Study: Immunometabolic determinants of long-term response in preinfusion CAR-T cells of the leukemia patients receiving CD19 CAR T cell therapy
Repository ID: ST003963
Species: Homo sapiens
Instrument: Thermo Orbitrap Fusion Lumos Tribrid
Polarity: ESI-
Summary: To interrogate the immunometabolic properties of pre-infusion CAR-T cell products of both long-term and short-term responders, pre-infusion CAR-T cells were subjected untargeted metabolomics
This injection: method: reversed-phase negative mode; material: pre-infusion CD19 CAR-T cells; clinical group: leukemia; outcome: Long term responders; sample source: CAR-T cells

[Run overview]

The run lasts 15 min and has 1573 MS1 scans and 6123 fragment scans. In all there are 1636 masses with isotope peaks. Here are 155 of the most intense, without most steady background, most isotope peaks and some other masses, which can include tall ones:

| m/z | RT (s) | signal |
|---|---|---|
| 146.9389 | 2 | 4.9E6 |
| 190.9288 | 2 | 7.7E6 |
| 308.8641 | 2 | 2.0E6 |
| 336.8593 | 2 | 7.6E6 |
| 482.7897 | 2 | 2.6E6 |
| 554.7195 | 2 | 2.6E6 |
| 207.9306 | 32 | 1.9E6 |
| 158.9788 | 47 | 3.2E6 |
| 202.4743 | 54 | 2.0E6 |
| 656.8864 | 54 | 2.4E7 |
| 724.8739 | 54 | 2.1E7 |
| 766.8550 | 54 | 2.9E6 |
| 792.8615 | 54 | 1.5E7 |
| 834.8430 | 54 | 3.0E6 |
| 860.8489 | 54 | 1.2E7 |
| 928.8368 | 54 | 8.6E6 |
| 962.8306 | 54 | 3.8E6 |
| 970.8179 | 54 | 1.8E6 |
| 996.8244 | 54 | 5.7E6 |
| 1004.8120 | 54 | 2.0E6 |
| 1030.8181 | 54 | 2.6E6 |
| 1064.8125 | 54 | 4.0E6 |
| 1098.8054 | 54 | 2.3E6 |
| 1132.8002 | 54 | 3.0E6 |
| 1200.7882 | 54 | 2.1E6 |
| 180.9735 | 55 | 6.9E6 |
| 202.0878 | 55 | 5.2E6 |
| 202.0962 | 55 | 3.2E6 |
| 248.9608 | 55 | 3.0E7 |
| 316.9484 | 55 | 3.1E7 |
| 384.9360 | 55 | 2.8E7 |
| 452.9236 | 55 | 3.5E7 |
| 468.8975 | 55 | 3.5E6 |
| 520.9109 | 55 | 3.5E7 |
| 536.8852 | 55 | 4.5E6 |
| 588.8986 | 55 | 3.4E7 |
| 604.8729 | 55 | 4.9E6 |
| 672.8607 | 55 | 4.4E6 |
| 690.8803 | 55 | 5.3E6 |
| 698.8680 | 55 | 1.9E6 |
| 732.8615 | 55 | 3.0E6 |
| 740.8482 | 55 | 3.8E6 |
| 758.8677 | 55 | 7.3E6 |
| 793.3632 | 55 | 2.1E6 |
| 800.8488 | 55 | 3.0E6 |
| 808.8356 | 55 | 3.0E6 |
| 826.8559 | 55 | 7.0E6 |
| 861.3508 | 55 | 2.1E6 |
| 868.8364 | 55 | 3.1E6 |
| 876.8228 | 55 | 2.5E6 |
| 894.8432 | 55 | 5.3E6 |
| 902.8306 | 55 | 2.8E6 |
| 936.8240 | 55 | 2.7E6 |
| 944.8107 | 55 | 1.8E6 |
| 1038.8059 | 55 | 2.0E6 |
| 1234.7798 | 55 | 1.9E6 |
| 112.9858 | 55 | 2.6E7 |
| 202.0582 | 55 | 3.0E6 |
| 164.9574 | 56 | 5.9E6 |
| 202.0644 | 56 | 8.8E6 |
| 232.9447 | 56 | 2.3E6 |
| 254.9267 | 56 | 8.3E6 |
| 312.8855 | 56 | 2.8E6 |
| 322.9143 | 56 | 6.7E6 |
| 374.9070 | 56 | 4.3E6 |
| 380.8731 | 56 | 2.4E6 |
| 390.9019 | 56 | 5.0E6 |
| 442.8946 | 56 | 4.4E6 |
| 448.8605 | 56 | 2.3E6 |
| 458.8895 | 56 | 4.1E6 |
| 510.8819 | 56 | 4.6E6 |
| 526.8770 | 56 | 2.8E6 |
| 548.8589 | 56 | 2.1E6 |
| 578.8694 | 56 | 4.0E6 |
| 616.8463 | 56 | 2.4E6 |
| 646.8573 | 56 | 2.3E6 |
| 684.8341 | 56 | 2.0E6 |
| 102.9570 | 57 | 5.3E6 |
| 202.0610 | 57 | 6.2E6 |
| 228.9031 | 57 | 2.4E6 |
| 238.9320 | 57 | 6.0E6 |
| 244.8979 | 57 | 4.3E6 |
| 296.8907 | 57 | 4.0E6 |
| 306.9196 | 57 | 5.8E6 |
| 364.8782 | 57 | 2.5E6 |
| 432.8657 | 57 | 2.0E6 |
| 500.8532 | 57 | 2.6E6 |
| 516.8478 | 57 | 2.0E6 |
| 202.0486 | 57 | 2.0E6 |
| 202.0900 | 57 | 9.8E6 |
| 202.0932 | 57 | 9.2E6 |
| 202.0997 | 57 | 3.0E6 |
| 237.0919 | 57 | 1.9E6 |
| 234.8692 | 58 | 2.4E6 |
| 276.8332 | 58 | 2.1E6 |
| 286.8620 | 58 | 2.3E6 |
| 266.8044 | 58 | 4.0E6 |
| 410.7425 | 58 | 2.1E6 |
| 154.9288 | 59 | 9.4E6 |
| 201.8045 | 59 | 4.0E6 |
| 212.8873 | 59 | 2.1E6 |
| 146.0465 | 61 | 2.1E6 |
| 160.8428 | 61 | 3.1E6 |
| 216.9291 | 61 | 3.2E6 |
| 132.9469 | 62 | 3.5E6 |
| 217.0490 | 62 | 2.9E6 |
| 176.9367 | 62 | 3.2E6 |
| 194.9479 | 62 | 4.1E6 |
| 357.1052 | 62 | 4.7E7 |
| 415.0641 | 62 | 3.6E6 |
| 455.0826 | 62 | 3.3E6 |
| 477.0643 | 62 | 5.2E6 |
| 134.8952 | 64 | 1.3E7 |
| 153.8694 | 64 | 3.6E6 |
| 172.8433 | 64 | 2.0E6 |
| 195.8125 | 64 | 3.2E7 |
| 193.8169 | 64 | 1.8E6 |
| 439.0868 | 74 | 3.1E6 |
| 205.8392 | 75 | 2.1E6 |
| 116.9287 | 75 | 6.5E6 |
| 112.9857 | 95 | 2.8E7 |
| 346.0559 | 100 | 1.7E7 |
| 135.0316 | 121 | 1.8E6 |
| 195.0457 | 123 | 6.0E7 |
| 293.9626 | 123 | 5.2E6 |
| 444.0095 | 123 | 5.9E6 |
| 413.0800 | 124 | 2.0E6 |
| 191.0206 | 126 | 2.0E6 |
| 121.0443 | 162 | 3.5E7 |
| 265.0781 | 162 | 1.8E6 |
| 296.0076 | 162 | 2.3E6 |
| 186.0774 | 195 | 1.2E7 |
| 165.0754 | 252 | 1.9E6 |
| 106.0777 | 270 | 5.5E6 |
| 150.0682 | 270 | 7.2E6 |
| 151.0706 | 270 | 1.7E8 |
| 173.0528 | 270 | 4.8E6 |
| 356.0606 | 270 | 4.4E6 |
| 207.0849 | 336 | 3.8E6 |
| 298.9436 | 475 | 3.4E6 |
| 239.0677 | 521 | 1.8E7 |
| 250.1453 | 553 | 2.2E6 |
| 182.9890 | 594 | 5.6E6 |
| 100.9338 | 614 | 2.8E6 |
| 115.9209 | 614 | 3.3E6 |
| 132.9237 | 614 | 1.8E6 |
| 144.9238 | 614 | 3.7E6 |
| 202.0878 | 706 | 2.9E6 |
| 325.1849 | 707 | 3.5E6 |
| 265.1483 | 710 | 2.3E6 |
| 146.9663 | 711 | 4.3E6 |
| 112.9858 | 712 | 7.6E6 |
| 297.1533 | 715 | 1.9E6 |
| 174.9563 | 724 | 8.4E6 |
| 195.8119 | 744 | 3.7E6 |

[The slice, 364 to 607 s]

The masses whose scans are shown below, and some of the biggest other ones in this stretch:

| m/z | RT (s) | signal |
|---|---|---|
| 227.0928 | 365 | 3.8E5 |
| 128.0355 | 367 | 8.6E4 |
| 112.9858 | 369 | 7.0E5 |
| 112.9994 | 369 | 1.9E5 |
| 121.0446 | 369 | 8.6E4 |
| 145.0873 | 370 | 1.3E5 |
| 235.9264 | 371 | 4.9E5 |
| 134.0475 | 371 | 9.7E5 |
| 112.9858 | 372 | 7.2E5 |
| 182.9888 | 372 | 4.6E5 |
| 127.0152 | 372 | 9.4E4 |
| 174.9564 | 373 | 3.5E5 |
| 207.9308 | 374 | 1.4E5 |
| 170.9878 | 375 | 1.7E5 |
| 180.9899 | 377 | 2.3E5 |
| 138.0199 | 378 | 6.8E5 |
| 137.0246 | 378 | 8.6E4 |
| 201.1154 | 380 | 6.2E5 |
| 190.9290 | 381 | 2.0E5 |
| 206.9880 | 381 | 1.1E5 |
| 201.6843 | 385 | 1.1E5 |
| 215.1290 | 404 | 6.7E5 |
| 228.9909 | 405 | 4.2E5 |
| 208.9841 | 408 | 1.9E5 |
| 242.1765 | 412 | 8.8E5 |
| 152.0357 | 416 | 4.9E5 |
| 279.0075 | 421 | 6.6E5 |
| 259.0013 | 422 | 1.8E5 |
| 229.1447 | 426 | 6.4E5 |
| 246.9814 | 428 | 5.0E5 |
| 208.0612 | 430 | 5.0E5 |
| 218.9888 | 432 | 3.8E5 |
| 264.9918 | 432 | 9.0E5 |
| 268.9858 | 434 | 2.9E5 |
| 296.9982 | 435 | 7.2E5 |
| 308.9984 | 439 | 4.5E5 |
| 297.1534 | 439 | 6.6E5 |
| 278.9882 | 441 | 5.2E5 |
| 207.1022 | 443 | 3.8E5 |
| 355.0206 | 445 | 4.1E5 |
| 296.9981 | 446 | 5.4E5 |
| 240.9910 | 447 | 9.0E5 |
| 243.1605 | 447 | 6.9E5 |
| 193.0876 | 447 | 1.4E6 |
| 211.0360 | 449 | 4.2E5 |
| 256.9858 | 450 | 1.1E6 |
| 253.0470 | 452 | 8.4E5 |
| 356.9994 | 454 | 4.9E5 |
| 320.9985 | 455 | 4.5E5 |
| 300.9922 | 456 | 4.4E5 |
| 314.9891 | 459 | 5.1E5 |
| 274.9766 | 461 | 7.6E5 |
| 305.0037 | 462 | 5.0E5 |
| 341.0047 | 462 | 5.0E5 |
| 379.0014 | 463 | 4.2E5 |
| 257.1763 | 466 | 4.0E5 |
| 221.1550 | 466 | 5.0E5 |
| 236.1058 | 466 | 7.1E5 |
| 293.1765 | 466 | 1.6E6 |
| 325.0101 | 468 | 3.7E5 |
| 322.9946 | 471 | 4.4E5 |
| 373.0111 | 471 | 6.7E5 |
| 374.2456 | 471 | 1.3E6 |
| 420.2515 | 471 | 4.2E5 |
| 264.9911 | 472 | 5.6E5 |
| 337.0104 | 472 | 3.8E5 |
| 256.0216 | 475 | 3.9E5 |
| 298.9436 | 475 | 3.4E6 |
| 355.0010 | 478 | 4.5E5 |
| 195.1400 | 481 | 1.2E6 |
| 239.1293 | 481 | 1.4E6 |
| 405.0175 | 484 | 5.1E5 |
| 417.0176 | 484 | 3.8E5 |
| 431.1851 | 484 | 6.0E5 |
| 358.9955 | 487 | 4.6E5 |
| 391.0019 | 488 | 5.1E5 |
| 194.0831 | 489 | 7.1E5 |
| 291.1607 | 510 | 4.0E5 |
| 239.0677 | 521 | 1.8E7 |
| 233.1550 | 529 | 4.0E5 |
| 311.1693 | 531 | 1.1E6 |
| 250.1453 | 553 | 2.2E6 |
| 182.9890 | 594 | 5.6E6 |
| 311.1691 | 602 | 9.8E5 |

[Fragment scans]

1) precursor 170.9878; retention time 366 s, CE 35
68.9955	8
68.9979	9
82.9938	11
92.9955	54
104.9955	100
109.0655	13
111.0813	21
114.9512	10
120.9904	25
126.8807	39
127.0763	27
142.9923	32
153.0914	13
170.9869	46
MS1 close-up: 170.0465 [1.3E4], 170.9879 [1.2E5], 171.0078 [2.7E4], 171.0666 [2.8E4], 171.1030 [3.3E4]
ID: Tentative composition C5F5O-. (p = 0.82).
Fragment ions: m/z 170.9869 C5F5O- precursor | m/z 142.9923 C4F5- loss of CO | m/z 120.9904 C4F3O- loss of CF2 | m/z 104.9955 C4F3- loss of CF2O | m/z 92.9955 C3F3- loss of C2F2O | m/z 82.9938 C4FO- loss of CF4 | m/z 68.9955 CF3-
Possible structures for C5HF5O [M-H]- (probability): 3,4,4,5,5-pentafluorocyclopent-2-en-1-one, O=C1C=C(F)C(F)(F)C1(F)F, p=0.07 | 2,3,4,5,6-pentafluoro-2H-pyran, FC1=C(F)C(F)=C(F)C(F)O1, p=0.04 | O=C1C(F)=CC(F)(F)C1(F)F (in silico), p=0.04 | something else, p=0.85

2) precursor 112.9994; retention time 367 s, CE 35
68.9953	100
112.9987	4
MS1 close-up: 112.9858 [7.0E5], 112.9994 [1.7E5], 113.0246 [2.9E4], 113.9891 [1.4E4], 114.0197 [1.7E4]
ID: Ion formula C3HN2O3-; adduct and structure open. Much of the strong signal is not assigned to this ion. The spectrum may be mixed.

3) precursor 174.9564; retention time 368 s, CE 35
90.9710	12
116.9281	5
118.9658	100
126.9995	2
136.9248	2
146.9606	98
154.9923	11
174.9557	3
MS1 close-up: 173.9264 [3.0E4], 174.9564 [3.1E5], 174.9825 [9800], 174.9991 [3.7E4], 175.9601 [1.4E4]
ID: Likely calcium adduct ion: CaC3H3O6-. (p = 0.89)

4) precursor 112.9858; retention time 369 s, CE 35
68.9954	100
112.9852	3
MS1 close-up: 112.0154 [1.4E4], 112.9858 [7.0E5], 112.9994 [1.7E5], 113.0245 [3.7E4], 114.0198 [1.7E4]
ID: Ion formula C2F3O2-; adduct and structure open. (p = 0.97). Class: Carboxylic acids and derivatives. May be an in-source fragment.
Fragment ions: m/z 112.9852 C2F3O2- precursor | m/z 68.9954 CF3- loss of CO2

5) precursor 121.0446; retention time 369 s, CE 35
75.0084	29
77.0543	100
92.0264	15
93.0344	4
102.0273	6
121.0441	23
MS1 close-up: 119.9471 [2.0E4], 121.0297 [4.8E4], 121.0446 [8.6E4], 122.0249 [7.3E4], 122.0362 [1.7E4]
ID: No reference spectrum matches. No formula scored well. Precursor loses CO2 to 77.0543. The spectrum may be mixed.

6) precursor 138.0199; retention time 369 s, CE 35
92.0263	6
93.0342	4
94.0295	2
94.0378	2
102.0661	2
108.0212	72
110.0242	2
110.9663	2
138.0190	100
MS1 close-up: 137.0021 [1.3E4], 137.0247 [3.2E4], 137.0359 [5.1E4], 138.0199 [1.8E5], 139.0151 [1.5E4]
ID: Ion formula C6H4NO3-; adduct and structure open. A better scan would help confirm this.

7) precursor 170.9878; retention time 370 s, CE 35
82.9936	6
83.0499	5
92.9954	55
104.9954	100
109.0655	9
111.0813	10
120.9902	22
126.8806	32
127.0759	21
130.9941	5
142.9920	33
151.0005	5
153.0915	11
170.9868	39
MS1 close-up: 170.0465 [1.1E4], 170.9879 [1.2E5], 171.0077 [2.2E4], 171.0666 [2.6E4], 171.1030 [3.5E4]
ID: Tentative composition C5F5O-. (p = 0.82).
Fragment ions: m/z 170.9868 C5F5O- precursor | m/z 142.9920 C4F5- loss of CO | m/z 120.9902 C4F3O- loss of CF2 | m/z 104.9954 C4F3- loss of CF2O | m/z 92.9954 C3F3- loss of C2F2O | m/z 82.9936 C4FO- loss of CF4
Possible structures for C5HF5O [M-H]- (probability): 3,4,4,5,5-pentafluorocyclopent-2-en-1-one, O=C1C=C(F)C(F)(F)C1(F)F, p=0.07 | 2,3,4,5,6-pentafluoro-2H-pyran, FC1=C(F)C(F)=C(F)C(F)O1, p=0.04 | O=C1C(F)=CC(F)(F)C1(F)F (in silico), p=0.04 | something else, p=0.85

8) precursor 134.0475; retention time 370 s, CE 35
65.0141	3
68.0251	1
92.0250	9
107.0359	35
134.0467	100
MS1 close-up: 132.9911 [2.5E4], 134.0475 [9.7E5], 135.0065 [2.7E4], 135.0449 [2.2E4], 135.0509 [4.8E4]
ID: Best structure, with high confidence: Adenine, Nc1nc[nH]c2ncnc1-2 (C5H5N5, [M-H]-). (p = 0.95).
Fragment ions: m/z 134.0467 C5H4N5- precursor | m/z 107.0359 C4H3N4- loss of HCN | m/z 92.0250 C4H2N3- loss of CH2N2 | m/z 65.0141 C3HN2- loss of C2H3N3
Possible structures for C5H5N5 [M-H]- (probability): Adenine, Nc1nc[nH]c2ncnc1-2, p=0.95 | something else, p=0.05

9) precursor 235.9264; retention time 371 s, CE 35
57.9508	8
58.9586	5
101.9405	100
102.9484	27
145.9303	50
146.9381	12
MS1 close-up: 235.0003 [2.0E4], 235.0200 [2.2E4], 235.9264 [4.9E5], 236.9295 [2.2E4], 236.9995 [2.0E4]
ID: Reads as inorganic or metal-containing ion. (p = 0.80)

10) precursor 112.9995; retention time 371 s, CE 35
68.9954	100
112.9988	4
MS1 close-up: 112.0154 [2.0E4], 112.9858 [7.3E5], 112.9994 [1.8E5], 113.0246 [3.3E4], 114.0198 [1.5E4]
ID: Ion formula C3HN2O3-; adduct and structure open. Much of the strong signal is not assigned to this ion. The spectrum may be mixed.

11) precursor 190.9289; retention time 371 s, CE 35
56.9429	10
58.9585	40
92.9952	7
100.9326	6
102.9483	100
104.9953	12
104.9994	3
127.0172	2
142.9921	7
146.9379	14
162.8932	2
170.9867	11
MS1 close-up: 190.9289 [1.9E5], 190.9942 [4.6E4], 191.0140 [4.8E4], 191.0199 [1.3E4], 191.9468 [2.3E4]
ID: Reads as inorganic or metal-containing ion. (p = 0.80)

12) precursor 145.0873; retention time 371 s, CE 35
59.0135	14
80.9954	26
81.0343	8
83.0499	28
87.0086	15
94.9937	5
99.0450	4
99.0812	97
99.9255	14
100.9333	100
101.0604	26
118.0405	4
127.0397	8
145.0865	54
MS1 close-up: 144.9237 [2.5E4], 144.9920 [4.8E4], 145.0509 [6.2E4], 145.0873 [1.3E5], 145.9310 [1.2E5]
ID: Ion formula C7H13O3-; adduct and structure open. (p = 0.98) The spectrum may be mixed.
Fragment ions: m/z 145.0865 C7H13O3- precursor | m/z 101.0604 C5H9O2- loss of C2H4O | m/z 99.0812 C6H11O- loss of CH2O2 | m/z 99.0450 C5H7O2- loss of C2H6O | m/z 87.0086 C3H3O3- loss of C4H10 | m/z 83.0499 C5H7O- loss of C2H6O2 | m/z 81.0343 C5H5O- | m/z 59.0135 C2H3O2- loss of C5H10O

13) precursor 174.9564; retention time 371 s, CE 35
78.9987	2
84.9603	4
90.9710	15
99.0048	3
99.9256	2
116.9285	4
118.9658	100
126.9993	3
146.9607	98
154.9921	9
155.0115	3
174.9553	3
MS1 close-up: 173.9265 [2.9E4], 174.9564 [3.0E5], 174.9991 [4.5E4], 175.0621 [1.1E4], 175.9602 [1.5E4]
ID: Likely calcium adduct ion: CaC3H3O6-. (p = 0.89)

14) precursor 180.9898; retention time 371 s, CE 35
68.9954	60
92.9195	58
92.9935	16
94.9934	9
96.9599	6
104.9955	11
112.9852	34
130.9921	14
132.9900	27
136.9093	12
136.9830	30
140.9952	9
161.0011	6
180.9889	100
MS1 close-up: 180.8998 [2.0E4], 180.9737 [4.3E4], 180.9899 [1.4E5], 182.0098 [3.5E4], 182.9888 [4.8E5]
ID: Ion formula C4F7-; adduct and structure open. Another ion of the same compound would help confirm this.

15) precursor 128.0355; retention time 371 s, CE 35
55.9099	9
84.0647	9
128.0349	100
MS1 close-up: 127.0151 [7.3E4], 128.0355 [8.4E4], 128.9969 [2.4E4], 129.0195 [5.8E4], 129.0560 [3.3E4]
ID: Ion formula C5H6NO3-; adduct and structure open. A better scan would help confirm this.

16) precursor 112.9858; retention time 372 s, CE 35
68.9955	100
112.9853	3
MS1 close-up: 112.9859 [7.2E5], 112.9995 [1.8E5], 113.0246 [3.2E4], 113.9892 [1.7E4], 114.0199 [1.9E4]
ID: [M-H]- of C2HF3O2, probably Trifluoroacetic acid, O=C(O)C(F)(F)F. (p = 0.77). Class: Carboxylic acids and derivatives. A better scan would help confirm this.
Fragment ions: m/z 112.9853 C2F3O2- precursor | m/z 68.9955 CF3- loss of CO2
Possible structures for C2HF3O2 [M-H]- (probability): Trifluoroacetic acid, O=C(O)C(F)(F)F, p=0.77 | something else, p=0.23

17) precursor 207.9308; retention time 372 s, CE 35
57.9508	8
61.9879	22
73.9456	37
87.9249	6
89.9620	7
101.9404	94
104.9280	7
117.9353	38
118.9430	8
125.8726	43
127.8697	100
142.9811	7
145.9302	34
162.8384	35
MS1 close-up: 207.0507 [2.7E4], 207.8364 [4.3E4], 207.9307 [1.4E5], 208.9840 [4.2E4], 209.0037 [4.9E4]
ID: Reads as inorganic or metal-containing ion. (p = 0.80)

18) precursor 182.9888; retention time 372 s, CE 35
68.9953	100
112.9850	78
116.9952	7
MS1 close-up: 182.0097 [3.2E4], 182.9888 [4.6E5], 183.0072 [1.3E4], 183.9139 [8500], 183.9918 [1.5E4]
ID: Ion formula C3HF6O2-; adduct and structure open. (p = 0.92). Class: Organooxygen compounds.
Fragment ions: m/z 112.9850 C2F3O2- loss of CHF3 | m/z 68.9953 CF3-

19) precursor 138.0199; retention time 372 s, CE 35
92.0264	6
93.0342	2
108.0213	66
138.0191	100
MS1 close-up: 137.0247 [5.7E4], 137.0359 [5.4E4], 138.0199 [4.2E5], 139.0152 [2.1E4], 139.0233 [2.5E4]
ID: Ion formula C6H4NO3-; adduct and structure open. A better scan would help confirm this.

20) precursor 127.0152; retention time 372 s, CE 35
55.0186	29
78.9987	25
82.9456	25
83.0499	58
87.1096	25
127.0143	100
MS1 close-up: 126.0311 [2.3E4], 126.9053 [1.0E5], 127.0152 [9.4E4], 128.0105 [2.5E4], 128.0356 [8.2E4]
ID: Likely formula C4H4N2O3 ([M-H]-, ion C4H3N2O3-). The spectrum may be mixed.

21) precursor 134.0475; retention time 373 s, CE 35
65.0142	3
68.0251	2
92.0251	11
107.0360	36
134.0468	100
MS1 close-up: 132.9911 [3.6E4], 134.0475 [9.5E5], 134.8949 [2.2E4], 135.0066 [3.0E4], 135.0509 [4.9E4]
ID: Best structure, with high confidence: Adenine, Nc1nc[nH]c2ncnc1-2 (C5H5N5, [M-H]-). (p = 0.95).
Fragment ions: m/z 134.0468 C5H4N5- precursor | m/z 107.0360 C4H3N4- loss of HCN | m/z 92.0251 C4H2N3- loss of CH2N2 | m/z 65.0142 C3HN2- loss of C2H3N3
Possible structures for C5H5N5 [M-H]- (probability): Adenine, Nc1nc[nH]c2ncnc1-2, p=0.95 | something else, p=0.05

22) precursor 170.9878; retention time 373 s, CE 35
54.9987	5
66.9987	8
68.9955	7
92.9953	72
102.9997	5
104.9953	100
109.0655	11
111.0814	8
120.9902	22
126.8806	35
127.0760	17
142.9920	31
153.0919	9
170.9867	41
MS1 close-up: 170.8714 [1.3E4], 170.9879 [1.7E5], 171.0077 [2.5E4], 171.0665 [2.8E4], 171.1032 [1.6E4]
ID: Tentative composition C5F5O-. (p = 0.82).
Fragment ions: m/z 170.9867 C5F5O- precursor | m/z 142.9920 C4F5- loss of CO | m/z 120.9902 C4F3O- loss of CF2 | m/z 104.9953 C4F3- loss of CF2O | m/z 92.9953 C3F3- loss of C2F2O | m/z 68.9955 CF3- | m/z 66.9987 C4F- | m/z 54.9987 C3F-
Possible structures for C5HF5O [M-H]- (probability): 3,4,4,5,5-pentafluorocyclopent-2-en-1-one, O=C1C=C(F)C(F)(F)C1(F)F, p=0.07 | 2,3,4,5,6-pentafluoro-2H-pyran, FC1=C(F)C(F)=C(F)C(F)O1, p=0.04 | O=C1C(F)=CC(F)(F)C1(F)F (in silico), p=0.04 | something else, p=0.85

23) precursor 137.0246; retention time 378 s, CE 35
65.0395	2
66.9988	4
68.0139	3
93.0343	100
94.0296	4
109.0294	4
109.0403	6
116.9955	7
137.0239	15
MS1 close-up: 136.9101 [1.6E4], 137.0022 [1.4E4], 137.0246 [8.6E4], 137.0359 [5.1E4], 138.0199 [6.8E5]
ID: [M-H]- of C7H6O3, probably Salicylic acid, O=C(O)c1ccccc1O. (p = 0.71) The spectrum may be mixed.
Fragment ions: m/z 137.0239 C7H5O3- precursor | m/z 109.0294 C6H5O2- loss of CO | m/z 93.0343 C6H5O- loss of CO2
Possible structures for C7H6O3 [M-H]- (probability): Salicylic acid, O=C(O)c1ccccc1O, p=0.71 | 3-hydroxybenzoic acid, O=C(O)c1cccc(O)c1, p=0.08 | 4-oxocyclohexa-2,5-diene-1-carboxylic acid, O=C1C=CC(C(=O)O)C=C1, p=0.06 | something else, p=0.15

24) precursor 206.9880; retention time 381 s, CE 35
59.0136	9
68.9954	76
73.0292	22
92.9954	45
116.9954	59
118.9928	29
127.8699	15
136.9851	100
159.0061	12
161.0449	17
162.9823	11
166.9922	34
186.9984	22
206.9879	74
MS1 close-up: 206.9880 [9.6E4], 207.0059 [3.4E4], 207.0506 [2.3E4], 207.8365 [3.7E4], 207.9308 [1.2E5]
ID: Likely formula C5H2F6O2 ([M-H]-, ion C5HF6O2-). (p = 0.83).
Fragment ions: m/z 206.9879 C5HF6O2- precursor | m/z 162.9823 C3F5O2- loss of C2HF | m/z 136.9851 C4F3O2- loss of CHF3 | m/z 118.9928 C2F5- loss of C3HFO2 | m/z 116.9954 C5F3- | m/z 92.9954 C3F3- | m/z 68.9954 CF3-
Possible structures for C5H2F6O2 [M-H]- (probability): Hexafluoroacetylacetone, O=C(CC(=O)C(F)(F)F)C(F)(F)F, p=0.17 | 1,1,1,5,5,5-hexafluoro-4-hydroxypent-3-en-2-one, O=C(C=C(O)C(F)(F)F)C(F)(F)F, p=0.07 | something else, p=0.76

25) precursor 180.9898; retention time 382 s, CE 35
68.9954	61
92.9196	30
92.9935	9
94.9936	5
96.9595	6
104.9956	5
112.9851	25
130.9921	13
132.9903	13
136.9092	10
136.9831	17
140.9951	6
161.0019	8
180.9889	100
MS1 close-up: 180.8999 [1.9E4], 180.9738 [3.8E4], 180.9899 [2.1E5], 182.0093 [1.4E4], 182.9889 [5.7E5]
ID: Ion formula C4F7-; adduct and structure open. Another ion of the same compound would help confirm this.

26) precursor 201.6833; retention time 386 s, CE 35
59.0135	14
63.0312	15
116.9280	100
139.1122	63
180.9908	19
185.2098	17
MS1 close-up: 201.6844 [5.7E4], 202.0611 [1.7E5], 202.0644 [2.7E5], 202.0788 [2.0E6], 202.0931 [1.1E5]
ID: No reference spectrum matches. No formula scored well. The spectrum may be mixed.

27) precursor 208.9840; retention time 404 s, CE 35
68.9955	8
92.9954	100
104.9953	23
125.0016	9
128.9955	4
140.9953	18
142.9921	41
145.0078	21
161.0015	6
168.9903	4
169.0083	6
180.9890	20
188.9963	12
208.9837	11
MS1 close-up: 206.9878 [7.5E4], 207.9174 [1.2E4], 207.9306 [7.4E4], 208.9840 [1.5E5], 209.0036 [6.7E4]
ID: Likely formula C5HF7O ([M-H]-, ion C5F7O-). (p = 0.81).
Fragment ions: m/z 208.9837 C5F7O- precursor | m/z 180.9890 C4F7- loss of CO | m/z 142.9921 C4F5- loss of CF2O | m/z 104.9953 C4F3- | m/z 92.9954 C3F3- | m/z 68.9955 CF3-

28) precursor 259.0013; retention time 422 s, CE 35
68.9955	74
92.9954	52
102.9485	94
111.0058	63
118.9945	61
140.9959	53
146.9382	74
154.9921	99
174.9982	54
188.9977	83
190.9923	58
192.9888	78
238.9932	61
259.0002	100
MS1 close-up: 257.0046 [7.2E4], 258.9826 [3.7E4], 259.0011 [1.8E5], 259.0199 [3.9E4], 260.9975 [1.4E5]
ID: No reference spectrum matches. No formula scored well. Precursor loses HF to 238.9932.

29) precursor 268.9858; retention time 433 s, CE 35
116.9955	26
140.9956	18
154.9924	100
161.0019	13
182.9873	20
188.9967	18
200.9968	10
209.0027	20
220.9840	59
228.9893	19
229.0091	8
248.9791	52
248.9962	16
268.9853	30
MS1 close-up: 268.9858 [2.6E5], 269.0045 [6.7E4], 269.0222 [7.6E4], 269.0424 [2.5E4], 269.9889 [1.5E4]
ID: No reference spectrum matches. No formula scored well. Precursor loses HF to 248.9791.

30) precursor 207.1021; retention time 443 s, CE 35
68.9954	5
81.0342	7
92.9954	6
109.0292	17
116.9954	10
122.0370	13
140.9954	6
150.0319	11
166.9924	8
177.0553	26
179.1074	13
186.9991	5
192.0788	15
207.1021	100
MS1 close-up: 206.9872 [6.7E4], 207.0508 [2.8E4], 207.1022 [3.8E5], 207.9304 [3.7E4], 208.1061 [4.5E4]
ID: Tentative composition C12H15O3-. (p = 0.79).
Fragment ions: m/z 207.1021 C12H15O3- precursor | m/z 192.0788 C11H12O3-• | m/z 179.1074 C11H15O2- loss of CO | m/z 177.0553 C10H9O3- loss of C2H6 | m/z 150.0319 C8H6O3-• | m/z 122.0370 C7H6O2-• | m/z 109.0292 C6H5O2- loss of C6H10O | m/z 81.0342 C5H5O-

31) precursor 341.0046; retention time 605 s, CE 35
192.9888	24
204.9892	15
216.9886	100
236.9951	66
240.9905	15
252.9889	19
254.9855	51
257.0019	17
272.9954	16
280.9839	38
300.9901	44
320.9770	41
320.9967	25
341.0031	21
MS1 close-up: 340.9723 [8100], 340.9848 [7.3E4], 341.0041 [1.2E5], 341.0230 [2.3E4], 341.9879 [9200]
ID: Reads as metal adduct ion. (p = 0.52)

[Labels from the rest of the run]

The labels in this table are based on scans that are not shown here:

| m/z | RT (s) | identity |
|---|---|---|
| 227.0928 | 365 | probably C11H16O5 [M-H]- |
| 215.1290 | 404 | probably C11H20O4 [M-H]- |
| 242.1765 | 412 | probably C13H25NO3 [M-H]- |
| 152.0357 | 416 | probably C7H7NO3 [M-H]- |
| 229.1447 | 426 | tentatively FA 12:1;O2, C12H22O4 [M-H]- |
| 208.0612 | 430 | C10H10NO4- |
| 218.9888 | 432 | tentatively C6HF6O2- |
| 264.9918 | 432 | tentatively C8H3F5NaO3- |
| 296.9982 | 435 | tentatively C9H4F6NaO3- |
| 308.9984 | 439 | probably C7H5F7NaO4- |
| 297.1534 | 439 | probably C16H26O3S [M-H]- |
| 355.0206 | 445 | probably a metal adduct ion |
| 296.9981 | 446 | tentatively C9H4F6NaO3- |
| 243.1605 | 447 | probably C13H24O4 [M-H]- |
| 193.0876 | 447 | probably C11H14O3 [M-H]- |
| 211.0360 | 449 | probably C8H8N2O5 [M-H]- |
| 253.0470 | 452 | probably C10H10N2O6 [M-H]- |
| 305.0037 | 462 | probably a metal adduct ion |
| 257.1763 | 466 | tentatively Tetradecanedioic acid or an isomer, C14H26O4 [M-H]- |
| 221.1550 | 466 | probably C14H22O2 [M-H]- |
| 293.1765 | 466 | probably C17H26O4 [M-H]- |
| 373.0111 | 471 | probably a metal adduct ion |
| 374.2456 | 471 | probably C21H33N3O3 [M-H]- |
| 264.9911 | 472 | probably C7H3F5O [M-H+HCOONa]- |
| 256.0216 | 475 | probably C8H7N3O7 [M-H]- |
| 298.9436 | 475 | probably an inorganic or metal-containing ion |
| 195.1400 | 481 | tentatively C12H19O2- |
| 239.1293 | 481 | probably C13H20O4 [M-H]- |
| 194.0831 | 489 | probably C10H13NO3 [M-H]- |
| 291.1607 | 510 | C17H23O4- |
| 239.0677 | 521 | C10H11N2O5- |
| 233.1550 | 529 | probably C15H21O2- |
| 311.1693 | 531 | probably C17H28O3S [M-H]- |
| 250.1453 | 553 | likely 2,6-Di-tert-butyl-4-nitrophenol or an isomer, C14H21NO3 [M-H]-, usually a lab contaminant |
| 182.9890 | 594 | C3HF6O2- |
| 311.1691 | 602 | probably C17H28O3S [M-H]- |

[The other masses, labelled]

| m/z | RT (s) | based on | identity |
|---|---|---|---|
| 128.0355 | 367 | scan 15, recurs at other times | probably C5H6NO3- (perhaps background, or a peak's tail) |
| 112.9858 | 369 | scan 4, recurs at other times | C2F3O2- (perhaps background, or a peak's tail) |
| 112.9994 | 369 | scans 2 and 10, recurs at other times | probably C3HN2O3- (the spectrum may be mixed) (perhaps background, or a peak's tail) |
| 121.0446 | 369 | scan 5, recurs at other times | not assigned (perhaps background, or a peak's tail) |
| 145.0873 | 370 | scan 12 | C7H13O3- (the spectrum may be mixed) |
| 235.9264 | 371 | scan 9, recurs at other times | probably an inorganic or metal-containing ion (perhaps background, or a peak's tail) |
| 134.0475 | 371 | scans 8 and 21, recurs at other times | Adenine, C5H5N5 [M-H]- (perhaps background, or a peak's tail) |
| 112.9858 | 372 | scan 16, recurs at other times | likely Trifluoroacetic acid, C2HF3O2 [M-H]-, usually a lab contaminant (perhaps background, or a peak's tail) |
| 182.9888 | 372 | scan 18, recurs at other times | C3HF6O2- (perhaps background, or a peak's tail) |
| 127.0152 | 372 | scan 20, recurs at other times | probably C4H4N2O3 [M-H]- (the spectrum may be mixed) (perhaps background, or a peak's tail) |
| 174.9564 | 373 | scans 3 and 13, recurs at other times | probably a calcium adduct ion (perhaps background, or a peak's tail) |
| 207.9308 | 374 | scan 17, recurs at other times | probably an inorganic or metal-containing ion (perhaps background, or a peak's tail) |
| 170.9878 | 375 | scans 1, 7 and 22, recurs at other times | tentatively C5F5O- (perhaps background, or a peak's tail) |
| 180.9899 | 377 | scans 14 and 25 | probably C4F7- |
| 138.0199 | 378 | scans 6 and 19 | probably C6H4NO3- |
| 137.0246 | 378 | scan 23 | likely Salicylic acid, C7H6O3 [M-H]- (the spectrum may be mixed) |
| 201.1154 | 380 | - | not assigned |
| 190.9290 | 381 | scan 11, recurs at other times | probably an inorganic or metal-containing ion (perhaps background, or a peak's tail) |
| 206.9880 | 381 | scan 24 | probably C5H2F6O2 [M-H]- |
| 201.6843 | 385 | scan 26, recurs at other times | not assigned (perhaps background, or a peak's tail) |
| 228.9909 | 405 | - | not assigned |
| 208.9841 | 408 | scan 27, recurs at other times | probably C5HF7O [M-H]- (perhaps background, or a peak's tail) |
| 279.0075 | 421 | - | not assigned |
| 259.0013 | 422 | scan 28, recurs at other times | not assigned (perhaps background, or a peak's tail) |
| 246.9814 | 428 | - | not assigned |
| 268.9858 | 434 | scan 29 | not assigned |
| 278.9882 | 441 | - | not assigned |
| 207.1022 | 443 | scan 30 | tentatively C12H15O3- |
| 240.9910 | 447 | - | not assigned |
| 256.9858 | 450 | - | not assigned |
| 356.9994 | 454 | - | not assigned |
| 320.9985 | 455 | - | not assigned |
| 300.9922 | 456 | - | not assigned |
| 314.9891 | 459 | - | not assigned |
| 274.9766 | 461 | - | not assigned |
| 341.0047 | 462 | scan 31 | probably a metal adduct ion |
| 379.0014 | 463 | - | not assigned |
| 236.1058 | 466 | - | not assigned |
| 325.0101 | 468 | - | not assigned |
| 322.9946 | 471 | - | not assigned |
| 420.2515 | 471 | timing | probably [M+HCOO]- of the molecule that gives 374.2456 (C21H33N3O3) |
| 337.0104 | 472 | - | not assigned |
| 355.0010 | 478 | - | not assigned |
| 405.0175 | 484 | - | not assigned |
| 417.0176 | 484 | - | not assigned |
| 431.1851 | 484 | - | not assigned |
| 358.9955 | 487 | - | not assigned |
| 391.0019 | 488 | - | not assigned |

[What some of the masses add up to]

- At 471 s, 2 masses probably come from one molecule, C21H33N3O3: 374.2456 [M-H]- and 420.2515 [M+HCOO]-.